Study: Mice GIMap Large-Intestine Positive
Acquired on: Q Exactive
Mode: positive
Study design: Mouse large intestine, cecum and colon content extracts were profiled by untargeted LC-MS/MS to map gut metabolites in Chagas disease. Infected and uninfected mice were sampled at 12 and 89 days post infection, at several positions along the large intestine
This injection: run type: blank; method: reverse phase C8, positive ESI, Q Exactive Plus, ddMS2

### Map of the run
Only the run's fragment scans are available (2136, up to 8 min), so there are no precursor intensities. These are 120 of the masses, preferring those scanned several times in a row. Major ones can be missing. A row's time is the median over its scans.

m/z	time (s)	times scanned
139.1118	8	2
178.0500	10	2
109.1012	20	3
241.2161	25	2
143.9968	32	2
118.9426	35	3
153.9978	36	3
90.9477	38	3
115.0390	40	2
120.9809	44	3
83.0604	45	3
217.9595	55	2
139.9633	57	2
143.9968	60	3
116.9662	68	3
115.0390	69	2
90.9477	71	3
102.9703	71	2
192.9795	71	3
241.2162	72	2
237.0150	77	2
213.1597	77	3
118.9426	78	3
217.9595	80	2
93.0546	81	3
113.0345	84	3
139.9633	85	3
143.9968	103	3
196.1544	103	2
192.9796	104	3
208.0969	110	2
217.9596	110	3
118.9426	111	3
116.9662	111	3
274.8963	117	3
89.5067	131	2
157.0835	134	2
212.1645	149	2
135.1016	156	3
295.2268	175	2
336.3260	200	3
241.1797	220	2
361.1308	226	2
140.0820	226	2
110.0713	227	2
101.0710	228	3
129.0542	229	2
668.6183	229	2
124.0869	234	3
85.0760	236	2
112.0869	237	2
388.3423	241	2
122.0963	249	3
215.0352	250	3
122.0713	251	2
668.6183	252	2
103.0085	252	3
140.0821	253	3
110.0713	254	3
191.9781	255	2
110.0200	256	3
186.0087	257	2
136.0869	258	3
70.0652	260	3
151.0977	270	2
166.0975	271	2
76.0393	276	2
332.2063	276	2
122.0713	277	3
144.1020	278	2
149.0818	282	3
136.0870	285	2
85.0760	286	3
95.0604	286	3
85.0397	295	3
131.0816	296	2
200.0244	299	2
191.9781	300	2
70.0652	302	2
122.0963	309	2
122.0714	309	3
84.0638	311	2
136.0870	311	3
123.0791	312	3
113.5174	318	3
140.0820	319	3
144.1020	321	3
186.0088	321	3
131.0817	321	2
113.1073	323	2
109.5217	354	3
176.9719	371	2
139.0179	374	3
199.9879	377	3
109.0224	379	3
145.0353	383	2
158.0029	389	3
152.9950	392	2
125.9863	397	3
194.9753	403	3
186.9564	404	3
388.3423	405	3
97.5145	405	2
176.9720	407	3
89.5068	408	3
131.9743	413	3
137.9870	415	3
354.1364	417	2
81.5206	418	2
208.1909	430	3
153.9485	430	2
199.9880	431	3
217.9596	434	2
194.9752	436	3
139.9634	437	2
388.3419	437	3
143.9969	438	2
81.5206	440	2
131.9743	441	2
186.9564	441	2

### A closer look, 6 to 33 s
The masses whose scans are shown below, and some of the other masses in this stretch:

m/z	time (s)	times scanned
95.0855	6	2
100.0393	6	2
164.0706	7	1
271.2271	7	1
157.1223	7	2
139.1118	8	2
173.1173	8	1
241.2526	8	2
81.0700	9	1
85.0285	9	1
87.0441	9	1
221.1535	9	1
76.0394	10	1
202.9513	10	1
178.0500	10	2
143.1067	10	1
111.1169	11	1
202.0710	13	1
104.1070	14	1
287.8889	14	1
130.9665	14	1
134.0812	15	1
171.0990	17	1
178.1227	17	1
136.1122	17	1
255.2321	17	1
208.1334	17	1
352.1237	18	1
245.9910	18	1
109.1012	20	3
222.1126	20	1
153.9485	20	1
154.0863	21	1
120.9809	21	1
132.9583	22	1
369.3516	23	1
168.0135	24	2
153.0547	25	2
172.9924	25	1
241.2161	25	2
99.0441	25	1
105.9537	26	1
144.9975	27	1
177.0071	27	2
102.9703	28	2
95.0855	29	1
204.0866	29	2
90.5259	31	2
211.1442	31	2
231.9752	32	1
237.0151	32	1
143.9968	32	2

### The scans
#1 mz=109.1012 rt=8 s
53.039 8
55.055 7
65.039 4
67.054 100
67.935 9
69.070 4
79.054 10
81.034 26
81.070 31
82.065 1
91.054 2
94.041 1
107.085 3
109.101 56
Composition C8H13+; not identified further.
Fragment ions:
109.101 precursor
81.070 C6H9+ (loss of C2H4)
79.054 C6H7+ (loss of C2H6)
69.070 C5H9+ (loss of C3H4)
67.054 C5H7+ (loss of C3H6)
55.055 C4H7+ (loss of C4H6)
53.039 C4H5+ (loss of C4H8)

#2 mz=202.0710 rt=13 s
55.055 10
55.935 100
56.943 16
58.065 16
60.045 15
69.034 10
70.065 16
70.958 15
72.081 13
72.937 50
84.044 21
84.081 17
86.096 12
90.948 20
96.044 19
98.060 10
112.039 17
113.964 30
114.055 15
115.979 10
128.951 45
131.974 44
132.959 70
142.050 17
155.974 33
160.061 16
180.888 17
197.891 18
Composition C8H12NO5+; not identified further. This scan alone may not settle the call. Much of the strong signal is not assigned to this ion.

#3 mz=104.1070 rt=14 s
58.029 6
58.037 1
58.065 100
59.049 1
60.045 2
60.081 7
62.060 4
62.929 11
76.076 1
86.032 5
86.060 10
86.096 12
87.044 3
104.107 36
Composition C5H14NO+; not identified further. Likely class: Organonitrogen compounds.
Fragment ions:
104.107 precursor
86.096 C5H12N+ (loss of H2O)
62.060 C2H8NO+ (loss of C3H6)
60.081 C3H10N+ (loss of C2H4O)
58.065 C3H8N+ (loss of C2H6O)

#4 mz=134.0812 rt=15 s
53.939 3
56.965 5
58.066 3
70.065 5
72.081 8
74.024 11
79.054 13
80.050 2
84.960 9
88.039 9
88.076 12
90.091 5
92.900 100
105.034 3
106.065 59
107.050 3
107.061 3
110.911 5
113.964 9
Likely formula C5H11NO3 ([M+H]+, ion C5H12NO3+).

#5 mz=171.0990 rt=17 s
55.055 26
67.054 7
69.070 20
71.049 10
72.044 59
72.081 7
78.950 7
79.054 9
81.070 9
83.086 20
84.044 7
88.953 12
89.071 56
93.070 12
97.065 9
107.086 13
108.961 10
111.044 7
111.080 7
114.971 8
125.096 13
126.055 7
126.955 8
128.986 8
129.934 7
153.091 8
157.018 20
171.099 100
Fragments with one fitting formula: 126.055 C6H8NO2+, 111.044 C6H7O2+, 97.065 C6H9O+. No formula scored well. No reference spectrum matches.

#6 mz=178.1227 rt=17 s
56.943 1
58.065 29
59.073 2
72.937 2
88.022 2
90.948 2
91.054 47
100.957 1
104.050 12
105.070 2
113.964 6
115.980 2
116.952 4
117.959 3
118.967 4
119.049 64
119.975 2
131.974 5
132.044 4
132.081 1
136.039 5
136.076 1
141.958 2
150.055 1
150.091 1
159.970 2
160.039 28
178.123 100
Composition C11H16NO+; not identified further.
Fragment ions:
178.123 precursor
119.049 C8H7O+ (loss of C3H9N)
104.050 C7H6N+ (loss of C4H10O)
91.054 C7H7+ (loss of C4H9NO)
58.065 C3H8N+
Structure candidates for C11H16NO [M]+, most likely first:
31% trimethyl(phenacyl)azanium, C[N+](C)(C)CC(=O)c1ccccc1
69% not listed

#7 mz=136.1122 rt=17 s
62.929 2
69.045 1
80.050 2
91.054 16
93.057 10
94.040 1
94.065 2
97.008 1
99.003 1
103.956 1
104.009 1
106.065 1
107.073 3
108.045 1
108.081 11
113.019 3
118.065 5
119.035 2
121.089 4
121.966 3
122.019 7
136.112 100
Composition C9H14N+; not identified further.
Fragment ions:
136.112 precursor
121.089 C8H11N+•
108.081 C7H10N+ (loss of C2H4)
107.073 C7H9N+•
106.065 C7H8N+ (loss of C2H6)
94.065 C6H8N+ (loss of C3H6)
93.057 C6H7N+•
91.054 C7H7+ (loss of C2H7N)
80.050 C5H6N+ (loss of C4H8)

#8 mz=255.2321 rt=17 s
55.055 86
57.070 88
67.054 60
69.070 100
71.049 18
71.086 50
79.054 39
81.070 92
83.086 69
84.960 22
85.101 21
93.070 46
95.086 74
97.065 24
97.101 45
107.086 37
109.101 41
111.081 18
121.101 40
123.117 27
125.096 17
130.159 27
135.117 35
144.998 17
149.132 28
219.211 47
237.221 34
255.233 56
Composition C16H31O2+; not identified further. Likely class: Fatty Acyls.
Fragment ions:
255.233 precursor
237.221 C16H29O+ (loss of H2O)
219.211 C16H27+ (loss of 2 H2O)
135.117 C10H15+
125.096 C8H13O+
123.117 C9H15+
121.101 C9H13+
111.081 C7H11O+
109.101 C8H13+
107.086 C8H11+
97.101 C7H13+
97.065 C6H9O+
95.086 C7H11+
93.070 C7H9+
85.101 C6H13+
83.086 C6H11+
81.070 C6H9+
79.054 C6H7+
71.086 C5H11+
71.049 C4H7O+
69.070 C5H9+
67.054 C5H7+
57.070 C4H9+
55.055 C4H7+

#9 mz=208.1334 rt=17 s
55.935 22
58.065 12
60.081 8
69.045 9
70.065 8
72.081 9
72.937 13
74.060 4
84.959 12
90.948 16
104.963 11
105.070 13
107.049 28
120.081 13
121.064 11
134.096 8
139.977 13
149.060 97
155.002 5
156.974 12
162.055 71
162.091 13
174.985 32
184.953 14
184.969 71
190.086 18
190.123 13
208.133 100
Best ion formula, uncertain: C12H18NO2+. This ion alone may not settle the call.

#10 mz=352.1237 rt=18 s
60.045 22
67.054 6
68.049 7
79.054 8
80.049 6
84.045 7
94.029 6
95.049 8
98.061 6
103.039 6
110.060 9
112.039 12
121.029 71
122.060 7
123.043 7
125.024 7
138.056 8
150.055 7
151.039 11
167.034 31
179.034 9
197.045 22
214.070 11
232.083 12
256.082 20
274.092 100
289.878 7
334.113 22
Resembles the [M+H]+ spectrum of Aceneuramic acid (CC(=O)NC(C(O)CC(=O)C(=O)O)C(O)C(O)C(O)CO, m/z 310.1133); the precursor differs by +C2H2O. That gives C13H21NO10 ([M+H]+). The link is tentative.
Fragment ions:
334.113 C13H20NO9+ (loss of H2O)
274.092 C11H16NO7+ (loss of C2H6O3)
256.082 C11H14NO6+
232.083 C9H14NO6+
214.070 C9H12NO5+
179.034 C9H7O4+
167.034 C8H7O4+
151.039 C8H7O3+
150.055 C8H8NO2+
123.043 C7H7O2+
122.060 C7H8NO+
121.029 C7H5O2+
112.039 C5H6NO2+
110.060 C6H8NO+
103.039 C4H7O3+
98.061 C5H8NO+
95.049 C6H7O+
94.029 C5H4NO+
84.045 C4H6NO+
80.049 C5H6N+
68.049 C4H6N+
67.054 C5H7+
60.045 C2H6NO+

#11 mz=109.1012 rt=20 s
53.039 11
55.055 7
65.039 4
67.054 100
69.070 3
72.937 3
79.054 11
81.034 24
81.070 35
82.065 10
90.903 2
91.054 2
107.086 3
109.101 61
Composition C8H13+; not identified further. Possibly formed in the source.
Fragment ions:
109.101 precursor
81.070 C6H9+ (loss of C2H4)
79.054 C6H7+ (loss of C2H6)
67.054 C5H7+ (loss of C3H6)
55.055 C4H7+ (loss of C4H6)
53.039 C4H5+ (loss of C4H8)

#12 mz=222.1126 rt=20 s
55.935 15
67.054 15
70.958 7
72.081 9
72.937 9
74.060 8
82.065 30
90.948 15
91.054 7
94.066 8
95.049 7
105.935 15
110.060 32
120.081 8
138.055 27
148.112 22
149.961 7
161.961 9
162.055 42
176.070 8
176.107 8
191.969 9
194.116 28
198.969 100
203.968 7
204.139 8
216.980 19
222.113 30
Best ion formula, uncertain: C12H16NO3+.

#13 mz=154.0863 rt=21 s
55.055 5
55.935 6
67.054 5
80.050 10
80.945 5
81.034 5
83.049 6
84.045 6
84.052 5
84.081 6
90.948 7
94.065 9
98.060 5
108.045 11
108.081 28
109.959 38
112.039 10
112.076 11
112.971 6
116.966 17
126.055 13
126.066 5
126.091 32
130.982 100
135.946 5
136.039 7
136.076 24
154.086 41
Composition C8H12NO2+; not identified further.

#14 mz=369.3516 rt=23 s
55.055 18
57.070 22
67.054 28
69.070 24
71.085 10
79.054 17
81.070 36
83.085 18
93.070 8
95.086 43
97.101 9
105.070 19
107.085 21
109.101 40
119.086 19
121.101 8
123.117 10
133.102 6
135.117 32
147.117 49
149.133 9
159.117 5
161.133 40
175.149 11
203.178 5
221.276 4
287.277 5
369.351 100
Composition C27H45+; not identified further. Likely class: Steroids and steroid derivatives.
Fragment ions:
369.351 precursor
175.149 C13H19+
161.133 C12H17+
159.117 C12H15+
149.133 C11H17+
147.117 C11H15+
135.117 C10H15+
133.102 C10H13+
123.117 C9H15+
121.101 C9H13+
119.086 C9H11+
109.101 C8H13+
107.085 C8H11+
105.070 C8H9+
97.101 C7H13+
95.086 C7H11+
93.070 C7H9+
83.085 C6H11+
81.070 C6H9+
79.054 C6H7+
71.085 C5H11+
69.070 C5H9+
67.054 C5H7+
57.070 C4H9+
55.055 C4H7+

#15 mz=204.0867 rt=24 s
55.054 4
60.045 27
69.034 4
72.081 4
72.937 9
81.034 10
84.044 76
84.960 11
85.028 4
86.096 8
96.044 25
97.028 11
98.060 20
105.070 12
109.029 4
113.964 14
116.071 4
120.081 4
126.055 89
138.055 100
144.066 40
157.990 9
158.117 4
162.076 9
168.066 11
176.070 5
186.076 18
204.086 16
C8H15NO6, seen as [M+H-H2O]+. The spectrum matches N-acetylglucosamine, CC(=O)NC1C(O)OC(CO)C(O)C1O (MSI level 2). Ambiguous: N-Acetyl-D-Mannosamine (CC(=O)NC(C=O)C(O)C(O)C(O)CO) fits too. Belongs to Organooxygen compounds.
Fragment ions:
204.086 precursor
186.076 C8H12NO4+ (loss of H2O)
168.066 C8H10NO3+ (loss of 2 H2O)
144.066 C6H10NO3+ (loss of C2H4O2)
138.055 C7H8NO2+
126.055 C6H8NO2+ (loss of C2H6O3)
109.029 C6H5O2+
98.060 C5H8NO+
97.028 C5H5O2+
96.044 C5H6NO+
84.044 C4H6NO+
81.034 C5H5O+
60.045 C2H6NO+

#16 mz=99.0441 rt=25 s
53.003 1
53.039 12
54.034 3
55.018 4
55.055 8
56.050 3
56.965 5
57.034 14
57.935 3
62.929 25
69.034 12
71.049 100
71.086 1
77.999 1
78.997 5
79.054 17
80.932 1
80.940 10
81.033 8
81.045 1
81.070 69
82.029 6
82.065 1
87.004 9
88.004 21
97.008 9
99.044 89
Composition C5H7O2+; not identified further.
Fragment ions:
99.044 precursor
81.033 C5H5O+ (loss of H2O)
71.049 C4H7O+ (loss of CO)
69.034 C4H5O+ (loss of CH2O)
57.034 C3H5O+ (loss of C2H2O)
55.055 C4H7+ (loss of CO2)
53.039 C4H5+ (loss of CH2O2)

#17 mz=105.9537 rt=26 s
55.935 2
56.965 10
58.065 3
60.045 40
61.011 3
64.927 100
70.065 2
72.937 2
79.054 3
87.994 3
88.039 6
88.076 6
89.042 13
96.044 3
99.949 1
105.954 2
No formula scored well. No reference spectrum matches.

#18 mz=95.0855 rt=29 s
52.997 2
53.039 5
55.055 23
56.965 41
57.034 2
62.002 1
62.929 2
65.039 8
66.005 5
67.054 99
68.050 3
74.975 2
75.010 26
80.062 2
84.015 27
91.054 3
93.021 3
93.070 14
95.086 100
Composition C7H11+; not identified further. Possibly formed in the source.
Fragment ions:
95.086 precursor
67.054 C5H7+ (loss of C2H4)
65.039 C5H5+ (loss of C2H6)
55.055 C4H7+ (loss of C3H4)
53.039 C4H5+ (loss of C3H6)

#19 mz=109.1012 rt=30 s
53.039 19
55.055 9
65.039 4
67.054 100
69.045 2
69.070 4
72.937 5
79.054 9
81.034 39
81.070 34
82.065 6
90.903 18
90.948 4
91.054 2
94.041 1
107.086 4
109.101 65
Composition C8H13+; not identified further.
Fragment ions:
109.101 precursor
81.070 C6H9+ (loss of C2H4)
79.054 C6H7+ (loss of C2H6)
67.054 C5H7+ (loss of C3H6)
55.055 C4H7+ (loss of C4H6)
53.039 C4H5+ (loss of C4H8)

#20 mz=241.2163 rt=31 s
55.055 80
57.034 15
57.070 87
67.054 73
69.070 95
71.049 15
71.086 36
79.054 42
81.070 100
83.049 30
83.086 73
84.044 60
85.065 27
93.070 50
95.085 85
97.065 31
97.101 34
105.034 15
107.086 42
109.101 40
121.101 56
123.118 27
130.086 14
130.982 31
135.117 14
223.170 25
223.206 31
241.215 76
Composition C15H29O2+; not identified further.
Fragment ions:
241.215 precursor
223.206 C15H27O+ (loss of H2O)
123.118 C9H15+
121.101 C9H13+
109.101 C8H13+
107.086 C8H11+
97.101 C7H13+
97.065 C6H9O+
95.085 C7H11+
93.070 C7H9+
85.065 C5H9O+
83.086 C6H11+
83.049 C5H7O+
81.070 C6H9+
79.054 C6H7+
71.086 C5H11+
71.049 C4H7O+
69.070 C5H9+
67.054 C5H7+
57.070 C4H9+
57.034 C3H5O+
55.055 C4H7+

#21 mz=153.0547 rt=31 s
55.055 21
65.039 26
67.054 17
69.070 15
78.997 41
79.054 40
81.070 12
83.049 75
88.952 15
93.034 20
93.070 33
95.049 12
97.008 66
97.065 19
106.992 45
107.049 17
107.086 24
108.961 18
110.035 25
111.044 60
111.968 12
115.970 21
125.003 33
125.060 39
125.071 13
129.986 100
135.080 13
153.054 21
Composition C8H9O3+; not identified further.

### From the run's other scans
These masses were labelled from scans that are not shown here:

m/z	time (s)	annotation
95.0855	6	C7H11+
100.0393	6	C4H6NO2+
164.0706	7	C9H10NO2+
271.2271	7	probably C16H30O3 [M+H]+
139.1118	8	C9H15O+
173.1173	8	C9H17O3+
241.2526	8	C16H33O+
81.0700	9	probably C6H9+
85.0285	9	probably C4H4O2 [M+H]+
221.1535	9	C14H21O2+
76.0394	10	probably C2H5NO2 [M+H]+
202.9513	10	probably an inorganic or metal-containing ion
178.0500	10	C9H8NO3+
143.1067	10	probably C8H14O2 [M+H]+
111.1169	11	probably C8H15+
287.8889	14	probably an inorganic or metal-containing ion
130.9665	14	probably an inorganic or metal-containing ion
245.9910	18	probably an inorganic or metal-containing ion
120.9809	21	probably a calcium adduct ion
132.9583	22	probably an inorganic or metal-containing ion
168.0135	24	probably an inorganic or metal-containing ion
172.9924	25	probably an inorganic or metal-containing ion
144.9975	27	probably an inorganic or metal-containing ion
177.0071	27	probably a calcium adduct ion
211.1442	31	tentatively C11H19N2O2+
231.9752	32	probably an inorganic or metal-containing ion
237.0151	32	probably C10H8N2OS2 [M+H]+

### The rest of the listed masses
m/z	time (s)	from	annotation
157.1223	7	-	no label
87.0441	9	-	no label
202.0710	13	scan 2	probably C8H12NO5+ (the spectrum may be mixed)
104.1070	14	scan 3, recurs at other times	C5H14NO+ (perhaps background, or a peak's tail)
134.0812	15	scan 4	probably C5H11NO3 [M+H]+
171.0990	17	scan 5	no label
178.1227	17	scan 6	C11H16NO+
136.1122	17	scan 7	C9H14N+
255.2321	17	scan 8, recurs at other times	C16H31O2+ (perhaps background, or a peak's tail)
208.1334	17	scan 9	tentatively C12H18NO2+
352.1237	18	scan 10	probably C13H21NO10 [M+H]+
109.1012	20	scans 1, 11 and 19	C8H13+
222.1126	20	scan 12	tentatively C12H16NO3+
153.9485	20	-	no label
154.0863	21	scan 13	probably C8H12NO2+
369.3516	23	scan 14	C27H45+
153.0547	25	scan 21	probably C8H9O3+
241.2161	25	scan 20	C15H29O2+
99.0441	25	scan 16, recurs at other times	C5H7O2+ (perhaps background, or a peak's tail)
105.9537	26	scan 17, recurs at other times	no label (perhaps background, or a peak's tail)
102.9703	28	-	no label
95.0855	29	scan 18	C7H11+
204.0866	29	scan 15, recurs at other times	putatively N-acetylglucosamine or an isomer, C8H15NO6 [M+H-H2O]+ (perhaps background, or a peak's tail)
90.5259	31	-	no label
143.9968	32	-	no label